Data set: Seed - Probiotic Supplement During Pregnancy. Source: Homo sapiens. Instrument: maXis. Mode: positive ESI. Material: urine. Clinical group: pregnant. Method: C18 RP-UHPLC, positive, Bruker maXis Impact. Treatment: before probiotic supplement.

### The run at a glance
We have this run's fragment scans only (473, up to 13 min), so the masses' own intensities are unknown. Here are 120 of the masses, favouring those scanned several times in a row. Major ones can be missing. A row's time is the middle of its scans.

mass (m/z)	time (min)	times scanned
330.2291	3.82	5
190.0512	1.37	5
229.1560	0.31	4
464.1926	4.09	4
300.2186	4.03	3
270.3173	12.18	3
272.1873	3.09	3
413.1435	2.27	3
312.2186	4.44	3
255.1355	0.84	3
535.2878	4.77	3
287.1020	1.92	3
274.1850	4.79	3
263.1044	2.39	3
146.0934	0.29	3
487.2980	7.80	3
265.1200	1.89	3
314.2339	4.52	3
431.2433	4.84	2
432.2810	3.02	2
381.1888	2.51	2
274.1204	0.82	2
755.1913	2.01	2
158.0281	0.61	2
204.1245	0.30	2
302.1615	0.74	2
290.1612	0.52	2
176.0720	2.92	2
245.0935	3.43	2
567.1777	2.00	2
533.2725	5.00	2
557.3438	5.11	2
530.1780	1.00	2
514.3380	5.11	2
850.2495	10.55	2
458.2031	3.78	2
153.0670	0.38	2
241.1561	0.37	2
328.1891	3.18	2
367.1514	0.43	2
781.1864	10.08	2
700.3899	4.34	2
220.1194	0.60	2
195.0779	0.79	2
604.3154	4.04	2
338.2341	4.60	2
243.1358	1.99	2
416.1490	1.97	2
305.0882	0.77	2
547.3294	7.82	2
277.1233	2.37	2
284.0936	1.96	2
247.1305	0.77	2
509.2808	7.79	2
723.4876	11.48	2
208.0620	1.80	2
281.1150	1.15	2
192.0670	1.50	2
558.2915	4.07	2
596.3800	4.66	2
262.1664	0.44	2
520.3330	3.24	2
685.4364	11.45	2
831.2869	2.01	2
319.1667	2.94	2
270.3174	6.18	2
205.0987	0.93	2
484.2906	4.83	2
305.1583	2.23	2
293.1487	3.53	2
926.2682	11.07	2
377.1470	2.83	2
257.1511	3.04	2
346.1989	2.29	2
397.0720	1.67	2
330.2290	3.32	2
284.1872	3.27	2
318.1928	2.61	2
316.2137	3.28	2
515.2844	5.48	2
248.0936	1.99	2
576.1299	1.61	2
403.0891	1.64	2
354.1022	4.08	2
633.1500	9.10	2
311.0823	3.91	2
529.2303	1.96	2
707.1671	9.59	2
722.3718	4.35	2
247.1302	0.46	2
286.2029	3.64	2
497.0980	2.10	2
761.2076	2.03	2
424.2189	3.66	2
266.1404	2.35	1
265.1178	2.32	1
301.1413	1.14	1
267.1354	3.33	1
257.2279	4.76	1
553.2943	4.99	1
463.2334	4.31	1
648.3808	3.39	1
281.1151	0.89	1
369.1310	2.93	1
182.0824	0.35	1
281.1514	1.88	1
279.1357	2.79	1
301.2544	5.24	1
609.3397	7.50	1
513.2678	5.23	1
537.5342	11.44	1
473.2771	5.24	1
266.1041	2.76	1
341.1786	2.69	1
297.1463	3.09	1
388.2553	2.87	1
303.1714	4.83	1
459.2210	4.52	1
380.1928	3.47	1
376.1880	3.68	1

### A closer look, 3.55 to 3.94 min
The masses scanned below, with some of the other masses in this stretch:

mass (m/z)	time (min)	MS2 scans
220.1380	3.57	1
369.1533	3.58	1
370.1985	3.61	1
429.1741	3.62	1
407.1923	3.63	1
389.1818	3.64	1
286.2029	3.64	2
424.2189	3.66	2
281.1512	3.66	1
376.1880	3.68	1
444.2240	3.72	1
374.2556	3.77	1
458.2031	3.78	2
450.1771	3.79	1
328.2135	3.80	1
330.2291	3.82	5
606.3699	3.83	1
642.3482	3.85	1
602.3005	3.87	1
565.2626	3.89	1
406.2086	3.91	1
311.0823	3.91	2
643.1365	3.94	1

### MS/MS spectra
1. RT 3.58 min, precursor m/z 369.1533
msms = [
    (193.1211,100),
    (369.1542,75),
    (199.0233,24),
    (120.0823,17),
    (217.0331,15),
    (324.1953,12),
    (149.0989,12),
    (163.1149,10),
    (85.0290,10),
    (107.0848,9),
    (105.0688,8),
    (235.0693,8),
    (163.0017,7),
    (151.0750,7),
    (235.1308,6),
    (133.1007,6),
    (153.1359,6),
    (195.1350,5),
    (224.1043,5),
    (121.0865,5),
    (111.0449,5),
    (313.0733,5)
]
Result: Mass differences fit C6H8O6 to 193.1211. Small ions: 120.0823 C8H10N+, 85.0290 C4H5O2+. Possible markers: 120.0823 (phenylalanine immonium).

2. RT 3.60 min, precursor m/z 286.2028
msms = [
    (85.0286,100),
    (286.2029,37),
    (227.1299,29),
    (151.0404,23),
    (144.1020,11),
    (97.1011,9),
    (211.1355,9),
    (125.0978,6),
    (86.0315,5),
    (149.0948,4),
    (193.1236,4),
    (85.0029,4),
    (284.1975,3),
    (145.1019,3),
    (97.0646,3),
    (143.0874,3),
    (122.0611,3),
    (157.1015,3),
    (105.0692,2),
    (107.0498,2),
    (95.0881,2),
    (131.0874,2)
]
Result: Lipid: CAR 8:1 (C15H27NO4, [M+H]+).
Fragment ions: 85.0286: C4H5O2+ | 97.1011: C7H13+ loss of C8H15NO4 | 125.0978: C8H13O+ loss of C7H15NO3 | 144.1020: C7H14NO2+ loss of C8H14O2 | 151.0404: C8H7O3+ | 211.1355: C12H19O3+ loss of C3H9NO | 227.1299: C12H19O4+ loss of C3H9N

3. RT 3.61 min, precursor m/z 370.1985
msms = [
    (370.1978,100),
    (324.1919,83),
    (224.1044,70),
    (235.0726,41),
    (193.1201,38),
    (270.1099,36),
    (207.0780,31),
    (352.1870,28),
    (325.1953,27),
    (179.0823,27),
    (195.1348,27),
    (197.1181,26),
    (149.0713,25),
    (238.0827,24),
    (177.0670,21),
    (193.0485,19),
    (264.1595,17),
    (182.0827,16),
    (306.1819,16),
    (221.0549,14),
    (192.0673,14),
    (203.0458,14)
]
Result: Tentative formulas, best first: C17H28N3O6+, score 0.65. Top candidate: [M+H]+ of C17H27N3O6. Assuming C17H28N3O6+: peaks explained: 352.1870 C17H26N3O5+, 324.1919 C16H26N3O4+, 306.1819 C16H24N3O3+, 270.1099 C11H16N3O5+, 264.1595 C15H22NO3+, 238.0827 C10H12N3O4+, 224.1044 C10H14N3O3+, 207.0780 C10H11N2O3+, 203.0458 C10H7N2O3+, 197.1181 C11H17O3+, 195.1348 C7H19N2O4+, 193.1201 C7H17N2O4+, 192.0673 C10H10NO3+, 182.0827 C9H12NO3+, 179.0823 C9H11N2O2+, 177.0670 C9H9N2O2+, 149.0713 C8H9N2O+. Mass differences fit H2O to 352.1870, CH2O2 to 324.1919, CH2O2 + H2O to 306.1819.

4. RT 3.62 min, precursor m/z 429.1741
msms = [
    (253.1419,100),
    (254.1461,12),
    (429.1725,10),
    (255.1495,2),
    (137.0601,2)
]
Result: The ion is C18H30NaO10+. (p = 0.98).
Fragment ions: 253.1419: C12H22NaO4+ loss of C6H8O6 | 429.1725: C18H30NaO10+ precursor

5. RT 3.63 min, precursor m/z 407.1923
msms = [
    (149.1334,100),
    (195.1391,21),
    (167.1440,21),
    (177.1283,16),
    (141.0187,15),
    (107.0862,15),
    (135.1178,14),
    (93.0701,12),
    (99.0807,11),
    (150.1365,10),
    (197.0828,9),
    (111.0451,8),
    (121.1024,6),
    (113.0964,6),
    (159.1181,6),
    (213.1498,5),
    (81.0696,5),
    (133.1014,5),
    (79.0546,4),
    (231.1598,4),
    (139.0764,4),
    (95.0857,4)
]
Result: Ion C18H31O10+, likely [M+H]+ of C18H30O10; structure open. (p = 0.95).
Fragment ions: 79.0546: C6H7+ | 81.0696: C6H9+ | 93.0701: C7H9+ | 99.0807: C6H11O+ | 107.0862: C8H11+ | 111.0451: C6H7O2+ | 113.0964: C7H13O+ | 121.1024: C9H13+ | 133.1014: C10H13+ | 135.1178: C10H15+ | 141.0187: C6H5O4+ | 149.1334: C11H17+ | 159.1181: C12H15+ | 167.1440: C11H19O+ | 177.1283: C12H17O+ | 195.1391: C12H19O2+ | 197.0828: C10H13O4+ | 213.1498: C12H21O3+ loss of C6H10O7 | 231.1598: C12H23O4+ loss of C6H8O6

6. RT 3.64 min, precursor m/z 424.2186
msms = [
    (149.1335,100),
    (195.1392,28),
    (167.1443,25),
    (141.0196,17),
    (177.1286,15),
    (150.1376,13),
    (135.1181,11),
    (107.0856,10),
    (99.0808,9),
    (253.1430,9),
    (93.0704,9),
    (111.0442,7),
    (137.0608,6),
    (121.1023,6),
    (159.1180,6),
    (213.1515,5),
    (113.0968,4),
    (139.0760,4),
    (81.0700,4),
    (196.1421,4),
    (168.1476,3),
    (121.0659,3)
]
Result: Elutes with scan 5, and the two masses fit one molecule, C18H30O10, as [M+H]+ there and [M+NH4]+ here. That would make the ion C18H34NO10+.
Fragment ions: 81.0700: C6H9+ | 93.0704: C7H9+ | 99.0808: C6H11O+ | 107.0856: C8H11+ | 111.0442: C6H7O2+ | 113.0968: C7H13O+ | 121.1023: C9H13+ | 135.1181: C10H15+ | 137.0608: C8H9O2+ | 139.0760: C8H11O2+ | 141.0196: C6H5O4+ | 149.1335: C11H17+ | 159.1180: C12H15+ | 167.1443: C11H19O+ | 177.1286: C12H17O+ | 195.1392: C12H19O2+

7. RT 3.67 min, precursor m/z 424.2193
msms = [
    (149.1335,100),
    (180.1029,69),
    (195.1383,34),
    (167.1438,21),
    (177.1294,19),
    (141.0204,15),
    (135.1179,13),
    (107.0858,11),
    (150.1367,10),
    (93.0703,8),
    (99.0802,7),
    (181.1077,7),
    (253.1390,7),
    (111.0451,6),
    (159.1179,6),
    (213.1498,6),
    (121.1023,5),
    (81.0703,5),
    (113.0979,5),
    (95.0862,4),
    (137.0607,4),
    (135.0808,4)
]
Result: Appears at about the same time as scan 5, and together they fit one molecule, C18H30O10, as [M+H]+ there and [M+NH4]+ here. That would make the ion C18H34NO10+.
Fragment ions: 81.0703: C6H9+ | 93.0703: C7H9+ | 95.0862: C7H11+ | 99.0802: C6H11O+ | 107.0858: C8H11+ | 111.0451: C6H7O2+ | 113.0979: C7H13O+ | 121.1023: C9H13+ | 135.1179: C10H15+ | 137.0607: C8H9O2+ | 149.1335: C11H17+ | 159.1179: C12H15+ | 167.1438: C11H19O+ | 177.1294: C12H17O+ | 180.1029: C10H14NO2+ | 195.1383: C12H19O2+ | 213.1498: C12H21O3+

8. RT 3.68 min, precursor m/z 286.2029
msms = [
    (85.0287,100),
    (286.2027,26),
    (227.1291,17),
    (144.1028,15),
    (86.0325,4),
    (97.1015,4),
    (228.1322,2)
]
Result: The ion is C15H28NO4+. (p = 1.00). Class: Fatty Acyls.
Fragment ions: 85.0287: C4H5O2+ | 144.1028: C7H14NO2+ loss of C8H14O2 | 227.1291: C12H19O4+ loss of C3H9N | 286.2027: C15H28NO4+ precursor

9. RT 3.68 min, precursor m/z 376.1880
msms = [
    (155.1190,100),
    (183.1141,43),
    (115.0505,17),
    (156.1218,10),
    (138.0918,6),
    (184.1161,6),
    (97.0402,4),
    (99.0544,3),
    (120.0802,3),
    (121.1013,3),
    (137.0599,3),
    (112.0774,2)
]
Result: Ion C19H26N3O5+, likely [M+H]+ of C19H25N3O5; structure open. (p = 0.84). Class: Carboxylic acids and derivatives.
Fragment ions: 115.0505: C4H7N2O2+ | 138.0918: C8H12NO+ | 155.1190: C8H15N2O+ | 183.1141: C9H15N2O2+ loss of C10H11NO3

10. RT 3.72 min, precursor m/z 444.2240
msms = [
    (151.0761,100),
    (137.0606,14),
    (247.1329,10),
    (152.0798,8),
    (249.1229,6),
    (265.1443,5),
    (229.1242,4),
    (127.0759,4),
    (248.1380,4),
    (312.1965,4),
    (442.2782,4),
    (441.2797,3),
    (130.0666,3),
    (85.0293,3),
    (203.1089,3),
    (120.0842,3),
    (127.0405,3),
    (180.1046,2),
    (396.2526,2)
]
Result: Ion C21H34NO9+, likely [M+NH4]+ of C21H30O9; structure open. (p = 0.95).
Possible structures for C21H30O9 [M+NH4]+ (probability): gamma-CEHC Glc, Cc1c(OC2OC(CO)C(O)C(O)C2O)cc2c(c1C)OC(C)(CCC(=O)O)CC2 37% | not listed 63%
Fragment ions: 127.0759: C7H11O2+ | 137.0606: C8H9O2+ | 151.0761: C9H11O2+ | 229.1242: C15H17O2+ | 247.1329: C15H19O3+ loss of C6H15NO6 | 265.1443: C15H21O4+ loss of C6H13NO5

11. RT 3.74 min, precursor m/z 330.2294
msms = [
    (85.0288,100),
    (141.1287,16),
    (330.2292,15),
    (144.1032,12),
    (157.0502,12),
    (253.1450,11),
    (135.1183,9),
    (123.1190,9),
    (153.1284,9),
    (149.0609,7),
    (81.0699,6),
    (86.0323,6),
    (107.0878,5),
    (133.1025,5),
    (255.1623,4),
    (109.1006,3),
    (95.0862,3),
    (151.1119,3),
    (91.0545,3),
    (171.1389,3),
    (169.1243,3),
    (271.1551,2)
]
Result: [M+H]+ of CAR 10:1;O, C17H31NO5 (rule-based lipid annotation). The places of the oxygens and of any double bond are not determined.
Fragment ions: 81.0699: C6H9+ | 85.0288: C4H5O2+ | 133.1025: C10H13+ | 135.1183: C10H15+ loss of C7H17NO5 | 141.1287: C9H17O+ loss of C8H15NO4 | 144.1032: C7H14NO2+ loss of C10H18O3 | 149.0609: C9H9O2+ | 153.1284: C10H17O+ loss of C7H15NO4 | 157.0502: C7H9O4+ loss of C10H23NO | 253.1450: C14H21O4+ | 330.2292: C17H32NO5+ precursor

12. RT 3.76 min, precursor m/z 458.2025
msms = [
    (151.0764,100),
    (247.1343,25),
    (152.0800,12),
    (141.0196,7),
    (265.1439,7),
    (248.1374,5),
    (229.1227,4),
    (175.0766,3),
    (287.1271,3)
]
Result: Ion C21H32NO10+, likely [M+NH4]+ of C21H28O10; structure open. (p = 1.00). Class: Organooxygen compounds.
Possible structures for C21H28O10 [M+NH4]+ (probability): gamma-CEHC glucuronide, Cc1c(OC2OC(C(=O)O)C(O)C(O)C2O)cc2c(c1C)OC(C)(CCC(=O)O)CC2 45% | not listed 55%
Fragment ions: 141.0196: C6H5O4+ | 151.0764: C9H11O2+ | 229.1227: C15H17O2+ | 247.1343: C15H19O3+ | 265.1439: C15H21O4+ loss of C6H11NO6

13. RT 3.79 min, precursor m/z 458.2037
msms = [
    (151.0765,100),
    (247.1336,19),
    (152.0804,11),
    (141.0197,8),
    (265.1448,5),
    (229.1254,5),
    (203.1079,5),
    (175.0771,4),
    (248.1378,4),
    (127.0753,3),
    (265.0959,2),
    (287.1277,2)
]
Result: Ion C21H32NO10+, likely [M+NH4]+ of C21H28O10; structure open. (p = 0.99). Class: Organooxygen compounds.
Possible structures for C21H28O10 [M+NH4]+ (probability): gamma-CEHC glucuronide, Cc1c(OC2OC(C(=O)O)C(O)C(O)C2O)cc2c(c1C)OC(C)(CCC(=O)O)CC2 45% | not listed 55%
Fragment ions: 141.0197: C6H5O4+ | 151.0765: C9H11O2+ | 175.0771: C11H11O2+ | 203.1079: C13H15O2+ | 247.1336: C15H19O3+ | 265.1448: C15H21O4+ loss of C6H11NO6

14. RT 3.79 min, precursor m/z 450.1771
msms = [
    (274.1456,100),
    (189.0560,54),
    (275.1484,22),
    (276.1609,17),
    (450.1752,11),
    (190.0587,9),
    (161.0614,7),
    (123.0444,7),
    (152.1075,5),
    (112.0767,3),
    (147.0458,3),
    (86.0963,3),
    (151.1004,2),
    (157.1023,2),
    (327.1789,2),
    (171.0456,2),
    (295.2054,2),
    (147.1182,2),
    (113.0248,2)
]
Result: Ion C22H28NO9+, likely [M+H]+ of C22H27NO9; structure open. (p = 0.96). Class: Organooxygen compounds.
Possible structures for C22H27NO9 [M+H]+ (probability): O=C(O)C1OC(Oc2cc(C=CC=CC(=O)N3CCCCC3)ccc2O)C(O)C(O)C1O 17% | O=C(O)C1OC(Oc2ccc(C=CC=CC(=O)N3CCCCC3)cc2O)C(O)C(O)C1O (in silico) 6% | not listed 77%
Fragment ions: 123.0444: C7H7O2+ | 152.1075: C9H14NO+ | 161.0614: C10H9O2+ | 189.0560: C11H9O3+ | 274.1456: C16H20NO3+ loss of C6H8O6 | 276.1609: C16H22NO3+ loss of C6H6O6 | 450.1752: C22H28NO9+ precursor

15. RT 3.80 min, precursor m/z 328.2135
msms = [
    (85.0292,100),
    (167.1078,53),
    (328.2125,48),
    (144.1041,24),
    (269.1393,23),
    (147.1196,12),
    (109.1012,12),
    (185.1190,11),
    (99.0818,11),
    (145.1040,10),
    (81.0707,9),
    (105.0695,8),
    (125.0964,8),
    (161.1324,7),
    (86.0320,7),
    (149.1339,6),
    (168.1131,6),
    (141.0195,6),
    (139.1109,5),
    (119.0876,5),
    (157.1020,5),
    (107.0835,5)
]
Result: [M+H]+ of CAR 10:2;O, C17H29NO5 (rule-based lipid annotation).
Fragment ions: 81.0707: C6H9+ | 85.0292: C4H5O2+ | 99.0818: C6H11O+ | 105.0695: C8H9+ | 109.1012: C8H13+ | 125.0964: C8H13O+ | 141.0195: C6H5O4+ loss of C11H25NO | 149.1339: C11H17+ loss of C6H13NO5 | 157.1020: C12H13+ | 161.1324: C12H17+ loss of C5H13NO5 | 167.1078: C10H15O2+ loss of C7H15NO3 | 185.1190: C10H17O3+ loss of C7H13NO2 | 269.1393: C14H21O5+ loss of C3H9N | 328.2125: C17H30NO5+ precursor

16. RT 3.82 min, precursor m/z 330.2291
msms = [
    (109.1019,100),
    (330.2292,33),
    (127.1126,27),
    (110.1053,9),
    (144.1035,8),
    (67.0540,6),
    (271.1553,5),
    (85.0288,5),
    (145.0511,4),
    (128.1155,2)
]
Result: The ion is C17H32NO5+. (p = 1.00).
Fragment ions: 67.0540: C5H7+ | 85.0288: C4H5O2+ | 109.1019: C8H13+ | 127.1126: C8H15O+ | 144.1035: C7H14NO2+ loss of C10H18O3 | 271.1553: C14H23O5+ loss of C3H9N | 330.2292: C17H32NO5+ precursor

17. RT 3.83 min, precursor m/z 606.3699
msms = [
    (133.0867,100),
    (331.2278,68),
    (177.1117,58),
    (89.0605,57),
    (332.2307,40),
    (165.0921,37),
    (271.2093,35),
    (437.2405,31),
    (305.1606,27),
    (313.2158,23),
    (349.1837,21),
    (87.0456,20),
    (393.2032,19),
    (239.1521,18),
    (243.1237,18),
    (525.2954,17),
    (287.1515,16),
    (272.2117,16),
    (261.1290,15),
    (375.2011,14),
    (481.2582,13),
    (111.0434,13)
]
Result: Small ions: 89.0605 C4H9O2+, 87.0456 C4H7O2+. Possible markers: 89.0605 (polyethylene glycol unit).

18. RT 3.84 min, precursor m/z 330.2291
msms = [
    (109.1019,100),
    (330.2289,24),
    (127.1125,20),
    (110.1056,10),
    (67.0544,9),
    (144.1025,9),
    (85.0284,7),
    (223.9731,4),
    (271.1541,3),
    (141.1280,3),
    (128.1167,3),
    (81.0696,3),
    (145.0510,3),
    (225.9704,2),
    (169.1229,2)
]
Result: The ion is C17H32NO5+. (p = 1.00).
Fragment ions: 67.0544: C5H7+ | 85.0284: C4H5O2+ | 109.1019: C8H13+ | 127.1125: C8H15O+ | 144.1025: C7H14NO2+ loss of C10H18O3 | 330.2289: C17H32NO5+ precursor

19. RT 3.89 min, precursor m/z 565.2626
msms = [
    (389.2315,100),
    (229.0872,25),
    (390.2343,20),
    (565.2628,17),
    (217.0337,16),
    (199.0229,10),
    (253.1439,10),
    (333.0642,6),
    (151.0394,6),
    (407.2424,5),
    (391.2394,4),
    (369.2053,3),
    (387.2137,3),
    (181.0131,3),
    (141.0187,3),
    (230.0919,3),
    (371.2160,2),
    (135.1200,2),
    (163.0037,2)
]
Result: Ion C27H42NaO11+, likely [M+Na]+ of C27H42O11; structure open. (p = 0.90). Class: Steroids and steroid derivatives.
Possible structures for C27H42O11 [M+Na]+ (probability): Cortolone-3-glucuronide, CC12CC(OC3OC(C(=O)O)C(O)C(O)C3O)CCC1CCC1C2C(=O)CC2(C)C1CCC2(O)C(O)CO 21% | CC12CCC(O)CC1CCC1C2C(O)CC2(C)C1CCC2(O)C(=O)COC1OC(C(=O)O)C(O)C(O)C1O 11% | CC12CCC(OC3OC(C(=O)O)C(O)C(O)C3O)CC1CCC1C2C(O)CC2(C)C1CCC2(O)C(=O)CO 8% | CC12CC(=O)C(OC3OC(C(=O)O)C(O)C(O)C3O)CC1CCC1C2C(O)CC2(C)C1CCC2(O)CCO 5% | not listed 55%
Fragment ions: 151.0394: C8H7O3+ | 199.0229: C6H8NaO6+ | 217.0337: C6H10NaO7+ | 229.0872: C14H13O3+ | 389.2315: C21H34NaO5+ loss of C6H8O6 | 407.2424: C21H36NaO6+ loss of C6H6O5 | 565.2628: C27H42NaO11+ precursor

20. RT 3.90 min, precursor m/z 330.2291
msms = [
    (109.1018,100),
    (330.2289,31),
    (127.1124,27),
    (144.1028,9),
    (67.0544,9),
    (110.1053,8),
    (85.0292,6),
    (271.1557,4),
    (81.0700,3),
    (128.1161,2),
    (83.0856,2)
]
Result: The ion is C17H32NO5+. (p = 1.00).
Fragment ions: 67.0544: C5H7+ | 85.0292: C4H5O2+ | 109.1018: C8H13+ | 127.1124: C8H15O+ | 144.1028: C7H14NO2+ loss of C10H18O3 | 330.2289: C17H32NO5+ precursor

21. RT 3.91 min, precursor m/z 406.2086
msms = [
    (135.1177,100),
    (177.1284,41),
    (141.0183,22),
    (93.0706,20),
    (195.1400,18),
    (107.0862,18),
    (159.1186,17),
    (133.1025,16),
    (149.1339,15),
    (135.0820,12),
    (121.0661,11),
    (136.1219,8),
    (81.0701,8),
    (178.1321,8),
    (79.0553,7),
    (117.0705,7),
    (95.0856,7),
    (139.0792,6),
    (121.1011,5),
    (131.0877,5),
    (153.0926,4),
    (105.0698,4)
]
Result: Level 3: related to the [M+NH4]+ ion of 2-[2-[(Z)-pent-2-enyl]-3-[3,4,5-trihydroxy-6-(hydroxymethyl)oxan-2-yl]oxycyclopentyl]acetic acid, CCC=CCC1C(CC(=O)O)CCC1OC1OC(CO)C(O)C(O)C1O, with +O -H2 (+13.9793 Da). Ion C18H32NO9+, neutral C18H28O9. The link is tentative.
Fragment ions: 79.0553: C6H7+ | 81.0701: C6H9+ | 93.0706: C7H9+ | 95.0856: C7H11+ | 107.0862: C8H11+ | 121.0661: C8H9O+ | 121.1011: C9H13+ | 133.1025: C10H13+ | 135.0820: C9H11O+ | 135.1177: C10H15+ | 141.0183: C6H5O4+ | 149.1339: C11H17+ | 153.0926: C9H13O2+ | 159.1186: C12H15+ | 177.1284: C12H17O+ | 195.1400: C12H19O2+

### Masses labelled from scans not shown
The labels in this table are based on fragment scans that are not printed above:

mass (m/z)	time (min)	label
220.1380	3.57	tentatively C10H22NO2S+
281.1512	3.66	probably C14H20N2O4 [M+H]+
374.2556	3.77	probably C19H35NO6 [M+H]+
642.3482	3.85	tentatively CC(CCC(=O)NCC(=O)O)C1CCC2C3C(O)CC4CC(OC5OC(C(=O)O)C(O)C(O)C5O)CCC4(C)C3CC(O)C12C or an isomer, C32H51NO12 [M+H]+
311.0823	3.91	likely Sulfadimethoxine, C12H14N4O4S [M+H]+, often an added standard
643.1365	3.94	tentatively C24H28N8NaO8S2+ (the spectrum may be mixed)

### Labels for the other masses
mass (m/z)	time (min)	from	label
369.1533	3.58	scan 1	no label
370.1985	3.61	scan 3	no label
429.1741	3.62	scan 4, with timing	probably [M+Na]+ of the molecule that gives 407.1923 (C18H30O10)
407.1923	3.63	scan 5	probably C18H30O10 [M+H]+
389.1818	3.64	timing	probably [M+H-H2O]+ of the molecule that gives 407.1923 (C18H30O10)
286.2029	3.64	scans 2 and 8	CAR 8:1, C15H27NO4 [M+H]+
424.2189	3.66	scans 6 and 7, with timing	probably [M+NH4]+ of the molecule that gives 407.1923 (C18H30O10)
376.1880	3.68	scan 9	probably C19H25N3O5 [M+H]+
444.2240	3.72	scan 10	probably C21H30O9 [M+NH4]+
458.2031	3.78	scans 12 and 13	probably C21H28O10 [M+NH4]+
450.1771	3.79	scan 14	probably C22H27NO9 [M+H]+
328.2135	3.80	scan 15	CAR 10:2;O, C17H29NO5 [M+H]+
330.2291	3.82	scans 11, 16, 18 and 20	CAR 10:1;O, C17H31NO5 [M+H]+
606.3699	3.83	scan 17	no label
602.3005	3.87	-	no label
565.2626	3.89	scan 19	probably C27H42O11 [M+Na]+
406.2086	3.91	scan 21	probably C18H28O9 [M+NH4]+

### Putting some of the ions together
- At 3.63 min, 4 masses probably come from one molecule, C18H30O10: 407.1923 [M+H]+, 429.1741 [M+Na]+, 424.2189 [M+NH4]+ and 389.1818 [M+H-H2O]+.